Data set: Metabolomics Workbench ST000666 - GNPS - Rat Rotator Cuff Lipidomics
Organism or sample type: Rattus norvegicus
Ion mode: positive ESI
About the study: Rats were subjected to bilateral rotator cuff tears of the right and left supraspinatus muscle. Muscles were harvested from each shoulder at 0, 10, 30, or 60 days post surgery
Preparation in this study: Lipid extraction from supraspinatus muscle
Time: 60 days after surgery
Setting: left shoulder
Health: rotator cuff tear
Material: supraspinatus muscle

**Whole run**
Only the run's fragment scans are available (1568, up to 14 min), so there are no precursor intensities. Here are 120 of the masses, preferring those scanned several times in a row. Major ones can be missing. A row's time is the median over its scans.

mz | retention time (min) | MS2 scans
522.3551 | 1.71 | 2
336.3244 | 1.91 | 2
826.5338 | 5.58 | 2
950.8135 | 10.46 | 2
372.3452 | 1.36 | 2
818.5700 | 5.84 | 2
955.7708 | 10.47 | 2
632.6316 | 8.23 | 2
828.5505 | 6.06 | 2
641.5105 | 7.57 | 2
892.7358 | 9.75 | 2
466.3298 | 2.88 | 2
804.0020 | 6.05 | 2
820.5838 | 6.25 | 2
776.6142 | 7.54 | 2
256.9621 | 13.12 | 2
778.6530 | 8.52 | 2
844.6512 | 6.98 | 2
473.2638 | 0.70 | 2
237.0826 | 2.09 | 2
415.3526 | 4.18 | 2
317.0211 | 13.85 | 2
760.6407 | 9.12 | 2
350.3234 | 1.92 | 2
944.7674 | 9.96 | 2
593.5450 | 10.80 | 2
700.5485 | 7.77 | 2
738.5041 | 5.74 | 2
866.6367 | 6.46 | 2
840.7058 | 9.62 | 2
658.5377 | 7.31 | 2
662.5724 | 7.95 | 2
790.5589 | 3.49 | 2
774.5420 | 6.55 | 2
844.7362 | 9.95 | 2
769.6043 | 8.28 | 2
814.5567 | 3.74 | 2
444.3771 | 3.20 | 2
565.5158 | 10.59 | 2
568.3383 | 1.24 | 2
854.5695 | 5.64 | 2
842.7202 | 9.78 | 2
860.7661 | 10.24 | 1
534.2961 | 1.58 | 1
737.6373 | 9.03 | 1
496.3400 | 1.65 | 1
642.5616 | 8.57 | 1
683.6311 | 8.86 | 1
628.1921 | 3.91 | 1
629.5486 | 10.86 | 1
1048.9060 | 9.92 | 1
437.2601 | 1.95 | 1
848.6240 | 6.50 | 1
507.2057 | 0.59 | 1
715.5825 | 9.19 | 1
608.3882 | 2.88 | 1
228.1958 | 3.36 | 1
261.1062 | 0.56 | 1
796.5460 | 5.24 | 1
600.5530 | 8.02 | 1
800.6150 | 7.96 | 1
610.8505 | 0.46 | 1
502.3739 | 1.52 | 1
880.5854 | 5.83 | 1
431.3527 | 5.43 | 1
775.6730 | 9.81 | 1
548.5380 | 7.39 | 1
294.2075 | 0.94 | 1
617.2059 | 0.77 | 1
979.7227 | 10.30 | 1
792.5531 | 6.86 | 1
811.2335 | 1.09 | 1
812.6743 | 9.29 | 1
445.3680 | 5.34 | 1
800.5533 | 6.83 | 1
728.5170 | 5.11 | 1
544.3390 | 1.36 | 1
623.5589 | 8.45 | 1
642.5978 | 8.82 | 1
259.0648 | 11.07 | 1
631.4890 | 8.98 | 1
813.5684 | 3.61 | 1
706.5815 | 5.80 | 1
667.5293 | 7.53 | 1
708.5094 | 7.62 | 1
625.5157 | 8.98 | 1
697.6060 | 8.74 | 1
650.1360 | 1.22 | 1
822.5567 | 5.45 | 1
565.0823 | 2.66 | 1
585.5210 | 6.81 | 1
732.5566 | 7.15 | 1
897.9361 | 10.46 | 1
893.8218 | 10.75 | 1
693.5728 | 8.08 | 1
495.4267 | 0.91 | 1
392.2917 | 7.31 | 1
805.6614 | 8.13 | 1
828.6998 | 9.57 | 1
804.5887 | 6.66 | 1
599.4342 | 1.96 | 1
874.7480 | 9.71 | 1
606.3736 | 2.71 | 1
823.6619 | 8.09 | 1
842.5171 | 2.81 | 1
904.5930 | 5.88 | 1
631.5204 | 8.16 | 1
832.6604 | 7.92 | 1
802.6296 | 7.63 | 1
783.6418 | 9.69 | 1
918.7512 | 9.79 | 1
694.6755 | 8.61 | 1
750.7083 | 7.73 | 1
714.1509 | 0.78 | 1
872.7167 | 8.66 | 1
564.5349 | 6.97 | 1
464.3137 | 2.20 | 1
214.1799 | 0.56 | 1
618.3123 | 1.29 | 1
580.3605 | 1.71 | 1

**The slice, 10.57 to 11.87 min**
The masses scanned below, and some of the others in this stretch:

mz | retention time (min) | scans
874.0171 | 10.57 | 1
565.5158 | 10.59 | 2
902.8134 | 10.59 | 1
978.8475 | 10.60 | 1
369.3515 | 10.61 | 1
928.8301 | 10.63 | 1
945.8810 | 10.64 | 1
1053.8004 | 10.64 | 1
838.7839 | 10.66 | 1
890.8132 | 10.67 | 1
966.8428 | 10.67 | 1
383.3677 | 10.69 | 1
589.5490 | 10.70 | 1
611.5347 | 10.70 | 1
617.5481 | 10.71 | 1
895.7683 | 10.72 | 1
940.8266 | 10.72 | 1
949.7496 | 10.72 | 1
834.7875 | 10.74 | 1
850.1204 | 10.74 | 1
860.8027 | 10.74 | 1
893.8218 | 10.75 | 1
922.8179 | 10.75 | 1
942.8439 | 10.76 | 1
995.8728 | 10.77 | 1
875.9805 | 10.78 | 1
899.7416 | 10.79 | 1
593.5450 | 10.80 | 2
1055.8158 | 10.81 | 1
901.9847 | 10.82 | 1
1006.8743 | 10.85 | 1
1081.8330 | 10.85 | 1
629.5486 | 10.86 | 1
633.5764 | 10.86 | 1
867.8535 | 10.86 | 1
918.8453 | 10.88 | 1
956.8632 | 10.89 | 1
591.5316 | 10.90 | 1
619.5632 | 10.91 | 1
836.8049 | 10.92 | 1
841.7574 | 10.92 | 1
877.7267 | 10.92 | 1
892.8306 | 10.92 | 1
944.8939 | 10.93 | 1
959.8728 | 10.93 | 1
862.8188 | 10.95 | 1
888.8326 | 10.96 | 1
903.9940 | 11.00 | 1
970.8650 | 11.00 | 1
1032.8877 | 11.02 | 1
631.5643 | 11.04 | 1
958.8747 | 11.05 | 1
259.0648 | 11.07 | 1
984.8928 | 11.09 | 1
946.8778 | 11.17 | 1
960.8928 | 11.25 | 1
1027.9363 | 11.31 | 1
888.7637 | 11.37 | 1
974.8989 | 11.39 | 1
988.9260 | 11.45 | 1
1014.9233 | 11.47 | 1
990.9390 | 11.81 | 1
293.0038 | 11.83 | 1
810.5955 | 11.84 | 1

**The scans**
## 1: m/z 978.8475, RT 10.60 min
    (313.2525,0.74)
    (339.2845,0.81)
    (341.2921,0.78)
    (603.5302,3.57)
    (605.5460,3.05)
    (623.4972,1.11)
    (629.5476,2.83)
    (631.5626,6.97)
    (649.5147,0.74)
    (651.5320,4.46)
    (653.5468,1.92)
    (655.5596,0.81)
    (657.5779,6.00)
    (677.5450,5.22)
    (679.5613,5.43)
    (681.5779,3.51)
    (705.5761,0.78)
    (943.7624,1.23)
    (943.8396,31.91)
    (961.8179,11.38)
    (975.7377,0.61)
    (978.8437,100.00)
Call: Ion formula C63H112NO6+; adduct and structure open. (p = 0.95). Class: Glycerolipids. A better scan would help confirm this.
Peaks: 651.5320 C43H71O4+; 943.8396 C63H109NO4+•; 961.8179 C63H109O6+ (loss of NH3); 978.8437 precursor

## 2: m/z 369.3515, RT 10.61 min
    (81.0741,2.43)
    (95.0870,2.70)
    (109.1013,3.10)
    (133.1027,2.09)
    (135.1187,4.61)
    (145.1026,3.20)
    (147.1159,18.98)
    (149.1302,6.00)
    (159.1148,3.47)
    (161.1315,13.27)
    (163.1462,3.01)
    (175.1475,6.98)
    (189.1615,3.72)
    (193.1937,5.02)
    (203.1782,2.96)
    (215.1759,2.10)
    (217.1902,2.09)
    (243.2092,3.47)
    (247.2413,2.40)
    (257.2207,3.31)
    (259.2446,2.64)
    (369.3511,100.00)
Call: Ion formula C27H45+; adduct and structure open. A better scan would help confirm this.

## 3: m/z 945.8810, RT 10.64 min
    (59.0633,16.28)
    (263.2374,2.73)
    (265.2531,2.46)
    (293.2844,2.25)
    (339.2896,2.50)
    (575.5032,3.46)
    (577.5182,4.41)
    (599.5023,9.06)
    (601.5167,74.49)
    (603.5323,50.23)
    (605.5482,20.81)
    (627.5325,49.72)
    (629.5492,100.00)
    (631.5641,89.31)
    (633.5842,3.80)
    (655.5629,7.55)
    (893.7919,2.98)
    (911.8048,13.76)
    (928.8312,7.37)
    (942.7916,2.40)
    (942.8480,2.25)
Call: Best ion formula, uncertain: C61H117O6+.

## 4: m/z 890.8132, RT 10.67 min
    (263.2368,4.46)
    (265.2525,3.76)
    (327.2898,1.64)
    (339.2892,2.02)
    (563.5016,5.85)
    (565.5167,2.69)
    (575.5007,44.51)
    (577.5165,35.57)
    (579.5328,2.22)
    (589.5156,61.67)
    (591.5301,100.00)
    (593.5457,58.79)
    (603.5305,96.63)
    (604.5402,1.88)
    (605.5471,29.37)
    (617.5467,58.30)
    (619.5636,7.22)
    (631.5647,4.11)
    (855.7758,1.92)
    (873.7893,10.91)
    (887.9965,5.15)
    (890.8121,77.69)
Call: triacylglycerol; TG 53:2; C56H104O6; [M+NH4]+. Only the total of carbons and double bonds is known.
Peaks: 263.2368 C18H31O+; 563.5016 C36H67O4+; 619.5636 C40H75O4+; 631.5647 C41H75O4+; 873.7893 C56H105O6+ (loss of NH3); 890.8121 precursor

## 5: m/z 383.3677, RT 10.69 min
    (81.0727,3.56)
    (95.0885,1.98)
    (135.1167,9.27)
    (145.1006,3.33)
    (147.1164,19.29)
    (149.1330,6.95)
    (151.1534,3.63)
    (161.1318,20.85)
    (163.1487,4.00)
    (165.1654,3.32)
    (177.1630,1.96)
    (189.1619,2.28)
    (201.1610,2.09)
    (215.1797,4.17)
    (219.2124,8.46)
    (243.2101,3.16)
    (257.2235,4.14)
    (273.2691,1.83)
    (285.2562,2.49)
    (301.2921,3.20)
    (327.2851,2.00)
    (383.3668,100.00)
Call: Best ion formula, uncertain: C28H47+. A better scan would help confirm this. (p = 0.78).
Peaks: 135.1167 C10H15+; 145.1006 C11H13+; 147.1164 C11H15+; 149.1330 C11H17+; 161.1318 C12H17+; 163.1487 C12H19+; 215.1797 C16H23+; 243.2101 C18H27+; 383.3668 precursor

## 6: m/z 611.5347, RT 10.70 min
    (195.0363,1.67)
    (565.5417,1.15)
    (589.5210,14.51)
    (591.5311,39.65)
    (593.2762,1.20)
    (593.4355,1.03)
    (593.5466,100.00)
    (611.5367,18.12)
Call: Likely inorganic or metal-containing ion. (p = 0.80)

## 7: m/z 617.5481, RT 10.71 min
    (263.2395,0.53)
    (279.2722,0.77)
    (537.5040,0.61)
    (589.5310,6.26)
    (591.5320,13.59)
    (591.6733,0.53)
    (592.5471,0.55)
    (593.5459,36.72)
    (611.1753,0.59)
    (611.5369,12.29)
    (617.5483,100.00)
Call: Likely inorganic or metal-containing ion. (p = 0.80)

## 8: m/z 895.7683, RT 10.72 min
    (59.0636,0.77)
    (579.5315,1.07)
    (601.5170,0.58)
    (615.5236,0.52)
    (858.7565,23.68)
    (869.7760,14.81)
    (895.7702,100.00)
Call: Elutes with scan 4, and together they fit one molecule, C56H104O6, as [M+NH4]+ there and [M+Na]+ here. That would make the ion C56H104NaO6+.

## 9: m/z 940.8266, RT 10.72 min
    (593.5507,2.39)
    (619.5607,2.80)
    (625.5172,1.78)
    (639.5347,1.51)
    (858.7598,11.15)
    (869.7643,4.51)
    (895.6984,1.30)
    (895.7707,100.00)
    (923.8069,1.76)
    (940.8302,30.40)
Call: Best ion formula, uncertain: C60H110NO6+. A better scan would help confirm this.

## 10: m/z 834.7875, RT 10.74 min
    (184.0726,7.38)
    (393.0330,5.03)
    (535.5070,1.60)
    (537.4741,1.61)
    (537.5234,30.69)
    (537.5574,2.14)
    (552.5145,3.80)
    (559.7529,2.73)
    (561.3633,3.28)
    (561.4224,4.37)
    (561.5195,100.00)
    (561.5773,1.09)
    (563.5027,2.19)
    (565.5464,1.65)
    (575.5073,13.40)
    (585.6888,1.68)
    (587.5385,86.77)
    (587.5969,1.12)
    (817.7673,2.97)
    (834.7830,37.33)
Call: Ion formula C53H104NO5+; adduct and structure open.

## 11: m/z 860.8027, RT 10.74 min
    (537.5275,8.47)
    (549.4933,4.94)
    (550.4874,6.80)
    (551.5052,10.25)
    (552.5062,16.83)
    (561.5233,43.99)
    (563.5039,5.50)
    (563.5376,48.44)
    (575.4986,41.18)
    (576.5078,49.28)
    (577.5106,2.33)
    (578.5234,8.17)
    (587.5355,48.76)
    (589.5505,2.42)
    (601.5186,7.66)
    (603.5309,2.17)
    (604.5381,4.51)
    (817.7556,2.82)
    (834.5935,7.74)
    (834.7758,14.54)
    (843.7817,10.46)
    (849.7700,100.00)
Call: Ion formula C55H106NO5+; adduct and structure open.

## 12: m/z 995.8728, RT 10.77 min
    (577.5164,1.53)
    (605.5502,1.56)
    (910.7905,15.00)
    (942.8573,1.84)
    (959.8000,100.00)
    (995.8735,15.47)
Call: Ion formula C63H115N2O6+; adduct and structure open. Another ion of the same compound would help confirm this. Much of the strong signal is not assigned to this ion.

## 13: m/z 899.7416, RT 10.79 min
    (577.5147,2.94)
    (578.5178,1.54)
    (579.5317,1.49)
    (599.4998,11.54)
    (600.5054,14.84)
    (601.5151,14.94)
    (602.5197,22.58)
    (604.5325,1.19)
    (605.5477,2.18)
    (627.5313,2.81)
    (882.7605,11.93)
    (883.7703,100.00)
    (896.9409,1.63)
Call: Ion formula C55H104KO6+; adduct and structure open. Another ion of the same compound would help confirm this.

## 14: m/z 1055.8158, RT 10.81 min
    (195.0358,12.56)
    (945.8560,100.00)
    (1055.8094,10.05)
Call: Best ion formula, uncertain: C66H112NaO8+. Another ion of the same compound would help confirm this. Much of the strong signal is not assigned to this ion.

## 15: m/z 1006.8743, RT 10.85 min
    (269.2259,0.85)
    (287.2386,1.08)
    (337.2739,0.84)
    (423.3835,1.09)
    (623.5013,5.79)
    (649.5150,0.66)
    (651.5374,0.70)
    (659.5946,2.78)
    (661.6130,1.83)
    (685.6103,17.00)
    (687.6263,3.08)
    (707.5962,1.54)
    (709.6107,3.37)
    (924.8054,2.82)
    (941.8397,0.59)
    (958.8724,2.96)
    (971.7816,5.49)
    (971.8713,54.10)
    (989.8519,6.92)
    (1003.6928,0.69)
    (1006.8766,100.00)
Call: Best ion formula, uncertain: C65H116NO6+. (p = 0.86). Class: Glycerolipids.
Peaks: 623.5013 C41H67O4+; 659.5946 C43H79O4+; 685.6103 C45H81O4+; 687.6263 C45H83O4+; 709.6107 C47H81O4+; 924.8054 C59H106NO6+ (loss of C6H10); 971.8713 C65H113NO4+•; 989.8519 C65H113O6+ (loss of NH3); 1006.8766 precursor

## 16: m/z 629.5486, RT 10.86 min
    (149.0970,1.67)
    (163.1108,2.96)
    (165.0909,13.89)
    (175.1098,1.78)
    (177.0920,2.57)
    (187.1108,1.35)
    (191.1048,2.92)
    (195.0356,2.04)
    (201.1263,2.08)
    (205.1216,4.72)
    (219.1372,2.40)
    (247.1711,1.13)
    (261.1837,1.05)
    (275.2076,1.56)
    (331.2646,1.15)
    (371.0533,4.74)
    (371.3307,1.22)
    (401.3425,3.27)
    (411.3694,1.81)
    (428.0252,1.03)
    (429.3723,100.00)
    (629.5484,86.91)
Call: Best ion formula, uncertain: C41H73O4+. (p = 0.80).
Peaks: 165.0909 C10H13O2+; 205.1216 C13H17O2+; 429.3723 C29H49O2+; 629.5484 precursor

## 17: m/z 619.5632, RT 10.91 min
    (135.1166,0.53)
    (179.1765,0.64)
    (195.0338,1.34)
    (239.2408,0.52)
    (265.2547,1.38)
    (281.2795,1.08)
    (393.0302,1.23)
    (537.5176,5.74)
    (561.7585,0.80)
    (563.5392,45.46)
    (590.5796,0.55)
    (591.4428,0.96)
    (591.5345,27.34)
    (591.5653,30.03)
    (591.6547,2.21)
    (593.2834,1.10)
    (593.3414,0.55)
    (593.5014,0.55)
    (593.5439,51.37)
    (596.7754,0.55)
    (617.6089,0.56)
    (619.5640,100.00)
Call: Likely inorganic or metal-containing ion. (p = 0.80)

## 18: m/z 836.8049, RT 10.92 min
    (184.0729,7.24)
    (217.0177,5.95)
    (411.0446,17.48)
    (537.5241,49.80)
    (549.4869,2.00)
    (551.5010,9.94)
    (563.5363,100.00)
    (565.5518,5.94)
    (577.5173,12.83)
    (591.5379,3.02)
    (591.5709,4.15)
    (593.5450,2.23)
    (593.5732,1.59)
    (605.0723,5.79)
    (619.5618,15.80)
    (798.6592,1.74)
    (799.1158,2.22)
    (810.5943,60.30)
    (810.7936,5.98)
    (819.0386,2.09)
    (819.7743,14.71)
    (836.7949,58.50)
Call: Ion formula C53H106NO5+; adduct and structure open.

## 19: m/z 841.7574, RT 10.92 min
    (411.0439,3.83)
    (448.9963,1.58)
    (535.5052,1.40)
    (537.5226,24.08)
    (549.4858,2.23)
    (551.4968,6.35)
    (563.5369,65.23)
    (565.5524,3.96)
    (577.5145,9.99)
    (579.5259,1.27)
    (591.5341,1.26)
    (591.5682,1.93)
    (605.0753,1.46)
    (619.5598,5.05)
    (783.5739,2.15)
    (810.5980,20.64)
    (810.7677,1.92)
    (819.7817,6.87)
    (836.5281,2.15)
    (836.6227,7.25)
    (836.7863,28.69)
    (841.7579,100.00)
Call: Best ion formula, uncertain: C53H102NaO5+.
Peaks: 537.5226 C35H69O3+; 563.5369 C35H72NaO3+; 577.5145 C35H70NaO4+; 841.7579 precursor

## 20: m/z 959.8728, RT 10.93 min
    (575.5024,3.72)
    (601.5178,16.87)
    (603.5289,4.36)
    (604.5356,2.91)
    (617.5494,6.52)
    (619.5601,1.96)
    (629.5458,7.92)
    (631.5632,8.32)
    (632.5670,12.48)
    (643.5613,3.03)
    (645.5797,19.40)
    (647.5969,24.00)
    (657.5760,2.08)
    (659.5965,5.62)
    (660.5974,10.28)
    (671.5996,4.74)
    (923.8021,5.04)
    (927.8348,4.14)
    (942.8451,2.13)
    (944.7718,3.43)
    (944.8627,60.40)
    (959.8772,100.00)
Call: Ion formula C60H115N2O6+; adduct and structure open. Another ion of the same compound would help confirm this.

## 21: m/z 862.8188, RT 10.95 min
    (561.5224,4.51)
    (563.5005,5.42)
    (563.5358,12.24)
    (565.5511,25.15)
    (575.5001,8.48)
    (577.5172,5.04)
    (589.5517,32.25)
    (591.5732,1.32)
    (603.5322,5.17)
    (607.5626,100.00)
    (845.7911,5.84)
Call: Ion formula C55H108NO5+; adduct and structure open.

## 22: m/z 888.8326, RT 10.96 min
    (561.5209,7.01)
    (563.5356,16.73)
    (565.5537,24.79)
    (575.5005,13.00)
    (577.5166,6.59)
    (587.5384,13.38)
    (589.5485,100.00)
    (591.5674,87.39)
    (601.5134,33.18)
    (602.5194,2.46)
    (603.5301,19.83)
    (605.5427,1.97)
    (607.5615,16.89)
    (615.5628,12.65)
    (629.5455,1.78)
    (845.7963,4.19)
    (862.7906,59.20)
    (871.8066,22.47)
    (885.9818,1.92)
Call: Ion formula C57H110NO5+; adduct and structure open. A better scan would help confirm this.

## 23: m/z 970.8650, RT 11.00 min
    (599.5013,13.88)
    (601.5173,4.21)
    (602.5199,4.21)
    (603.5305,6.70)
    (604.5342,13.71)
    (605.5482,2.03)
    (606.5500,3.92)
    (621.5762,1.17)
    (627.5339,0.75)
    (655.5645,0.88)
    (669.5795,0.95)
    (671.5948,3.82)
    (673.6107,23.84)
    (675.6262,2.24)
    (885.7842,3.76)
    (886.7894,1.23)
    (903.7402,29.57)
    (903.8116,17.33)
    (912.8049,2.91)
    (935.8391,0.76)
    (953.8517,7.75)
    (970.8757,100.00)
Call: Best ion formula, uncertain: C62H114NO6+. What was isolated is the M+2 isotope of that ion.

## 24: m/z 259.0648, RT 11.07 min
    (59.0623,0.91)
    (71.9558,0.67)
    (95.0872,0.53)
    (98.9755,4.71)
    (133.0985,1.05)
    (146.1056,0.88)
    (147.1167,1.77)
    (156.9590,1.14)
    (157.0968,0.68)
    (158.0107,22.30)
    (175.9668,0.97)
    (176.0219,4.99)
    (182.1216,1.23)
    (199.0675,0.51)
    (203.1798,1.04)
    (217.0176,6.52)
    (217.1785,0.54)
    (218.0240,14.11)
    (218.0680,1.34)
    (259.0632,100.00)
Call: Likely iron adduct ion: FeC13H17NO+. (p = 0.67)

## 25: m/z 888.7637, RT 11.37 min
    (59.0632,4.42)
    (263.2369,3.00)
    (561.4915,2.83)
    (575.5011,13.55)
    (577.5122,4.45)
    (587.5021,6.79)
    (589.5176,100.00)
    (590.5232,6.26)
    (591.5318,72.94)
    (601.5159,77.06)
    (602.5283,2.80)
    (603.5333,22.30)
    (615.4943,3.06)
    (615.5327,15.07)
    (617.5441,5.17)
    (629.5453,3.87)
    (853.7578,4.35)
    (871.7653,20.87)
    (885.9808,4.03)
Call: Best ion formula, uncertain: C55H102NO7+. This spectrum alone may not be enough to confirm it. (p = 0.67).
Peaks: 575.5011 C37H67O4+; 587.5021 C38H67O4+; 589.5176 C38H69O4+; 603.5333 C39H71O4+; 615.5327 C40H71O4+; 871.7653 C55H101NO6+•

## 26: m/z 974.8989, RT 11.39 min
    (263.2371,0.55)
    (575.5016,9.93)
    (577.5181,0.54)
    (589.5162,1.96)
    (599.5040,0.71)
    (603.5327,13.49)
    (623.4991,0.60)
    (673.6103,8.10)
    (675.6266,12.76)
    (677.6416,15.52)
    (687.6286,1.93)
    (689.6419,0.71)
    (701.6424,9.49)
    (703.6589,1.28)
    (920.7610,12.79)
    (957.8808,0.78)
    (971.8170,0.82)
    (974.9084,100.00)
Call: Best ion formula, uncertain: C62H118NO6+.

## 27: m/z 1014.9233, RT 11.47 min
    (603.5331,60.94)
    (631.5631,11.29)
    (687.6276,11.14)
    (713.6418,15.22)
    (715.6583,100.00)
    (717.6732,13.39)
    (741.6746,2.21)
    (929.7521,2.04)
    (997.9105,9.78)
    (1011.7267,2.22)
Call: Best ion formula, uncertain: C65H122NO6+. What was isolated is the M+2 isotope of that ion. (p = 0.52)

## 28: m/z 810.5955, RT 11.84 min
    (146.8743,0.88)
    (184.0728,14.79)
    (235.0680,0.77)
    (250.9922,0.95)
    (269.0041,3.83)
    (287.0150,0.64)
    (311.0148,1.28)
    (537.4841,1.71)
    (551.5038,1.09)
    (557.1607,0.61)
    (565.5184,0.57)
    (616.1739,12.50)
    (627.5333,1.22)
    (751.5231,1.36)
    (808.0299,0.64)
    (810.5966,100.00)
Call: Likely the lipid PC 38:4 (C46H84NO8P, [M+H]+).

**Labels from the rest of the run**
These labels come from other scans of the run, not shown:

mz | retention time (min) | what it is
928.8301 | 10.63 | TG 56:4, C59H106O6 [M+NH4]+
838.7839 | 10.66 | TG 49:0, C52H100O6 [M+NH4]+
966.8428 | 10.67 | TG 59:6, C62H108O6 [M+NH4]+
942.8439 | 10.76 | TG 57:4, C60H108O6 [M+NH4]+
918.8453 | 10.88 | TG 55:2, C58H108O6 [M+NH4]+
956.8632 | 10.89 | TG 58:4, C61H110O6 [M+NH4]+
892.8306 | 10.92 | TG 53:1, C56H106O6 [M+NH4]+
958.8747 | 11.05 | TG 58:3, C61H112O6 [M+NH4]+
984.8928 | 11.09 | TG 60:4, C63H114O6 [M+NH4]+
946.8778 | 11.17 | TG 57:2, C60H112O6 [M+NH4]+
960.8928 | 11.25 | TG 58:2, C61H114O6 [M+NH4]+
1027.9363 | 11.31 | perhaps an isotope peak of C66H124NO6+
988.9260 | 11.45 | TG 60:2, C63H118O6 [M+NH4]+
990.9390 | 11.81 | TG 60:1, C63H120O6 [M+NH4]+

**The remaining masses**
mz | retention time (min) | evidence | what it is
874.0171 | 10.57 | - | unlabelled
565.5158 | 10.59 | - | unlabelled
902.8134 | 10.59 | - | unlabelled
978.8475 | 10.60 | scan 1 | probably C63H112NO6+
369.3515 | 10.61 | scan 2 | probably C27H45+
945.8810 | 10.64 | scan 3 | tentatively C61H117O6+
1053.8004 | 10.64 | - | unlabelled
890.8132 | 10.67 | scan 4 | TG 53:2, C56H104O6 [M+NH4]+
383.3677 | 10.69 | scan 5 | tentatively C28H47+
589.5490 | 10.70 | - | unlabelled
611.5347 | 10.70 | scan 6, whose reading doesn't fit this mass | unlabelled
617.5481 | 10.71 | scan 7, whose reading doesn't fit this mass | unlabelled
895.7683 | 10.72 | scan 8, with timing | probably [M+Na]+ of the molecule that gives 890.8132 (TG 53:2)
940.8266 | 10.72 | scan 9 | tentatively C60H110NO6+
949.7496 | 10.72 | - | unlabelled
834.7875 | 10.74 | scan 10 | probably C53H104NO5+
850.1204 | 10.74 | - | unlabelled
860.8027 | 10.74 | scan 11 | probably C55H106NO5+
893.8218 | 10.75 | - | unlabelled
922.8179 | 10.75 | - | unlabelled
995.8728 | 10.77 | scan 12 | probably C63H115N2O6+ (the spectrum may be mixed)
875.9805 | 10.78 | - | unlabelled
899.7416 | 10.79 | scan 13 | probably C55H104KO6+
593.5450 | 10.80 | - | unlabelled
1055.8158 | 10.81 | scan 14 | tentatively C66H112NaO8+ (the spectrum may be mixed)
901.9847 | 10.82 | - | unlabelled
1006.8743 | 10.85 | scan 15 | tentatively C65H116NO6+
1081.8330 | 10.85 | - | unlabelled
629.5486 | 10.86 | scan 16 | tentatively C41H73O4+
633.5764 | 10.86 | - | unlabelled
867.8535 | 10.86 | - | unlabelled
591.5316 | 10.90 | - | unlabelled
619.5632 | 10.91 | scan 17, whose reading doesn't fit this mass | unlabelled
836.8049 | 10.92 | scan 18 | probably C53H106NO5+
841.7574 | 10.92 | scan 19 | tentatively C53H102NaO5+
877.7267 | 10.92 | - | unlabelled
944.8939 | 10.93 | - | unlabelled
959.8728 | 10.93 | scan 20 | probably C60H115N2O6+
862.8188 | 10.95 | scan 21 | probably C55H108NO5+
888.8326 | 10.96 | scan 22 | probably C57H110NO5+
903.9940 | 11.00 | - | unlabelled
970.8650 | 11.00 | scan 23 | perhaps an isotope peak of C62H114NO6+
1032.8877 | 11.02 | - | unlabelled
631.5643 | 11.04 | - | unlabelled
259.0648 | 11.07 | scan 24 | probably an iron adduct ion
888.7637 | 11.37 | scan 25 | tentatively C55H102NO7+
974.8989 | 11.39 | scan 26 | perhaps an isotope peak of C62H118NO6+
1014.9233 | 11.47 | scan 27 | perhaps an isotope peak of C65H122NO6+
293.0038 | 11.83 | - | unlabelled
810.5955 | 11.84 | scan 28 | likely PC 38:4, C46H84NO8P [M+H]+

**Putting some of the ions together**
- At 10.67 min, 2 masses probably come from one molecule, TG 53:2 (C56H104O6): 890.8132 [M+NH4]+ and 895.7683 [M+Na]+.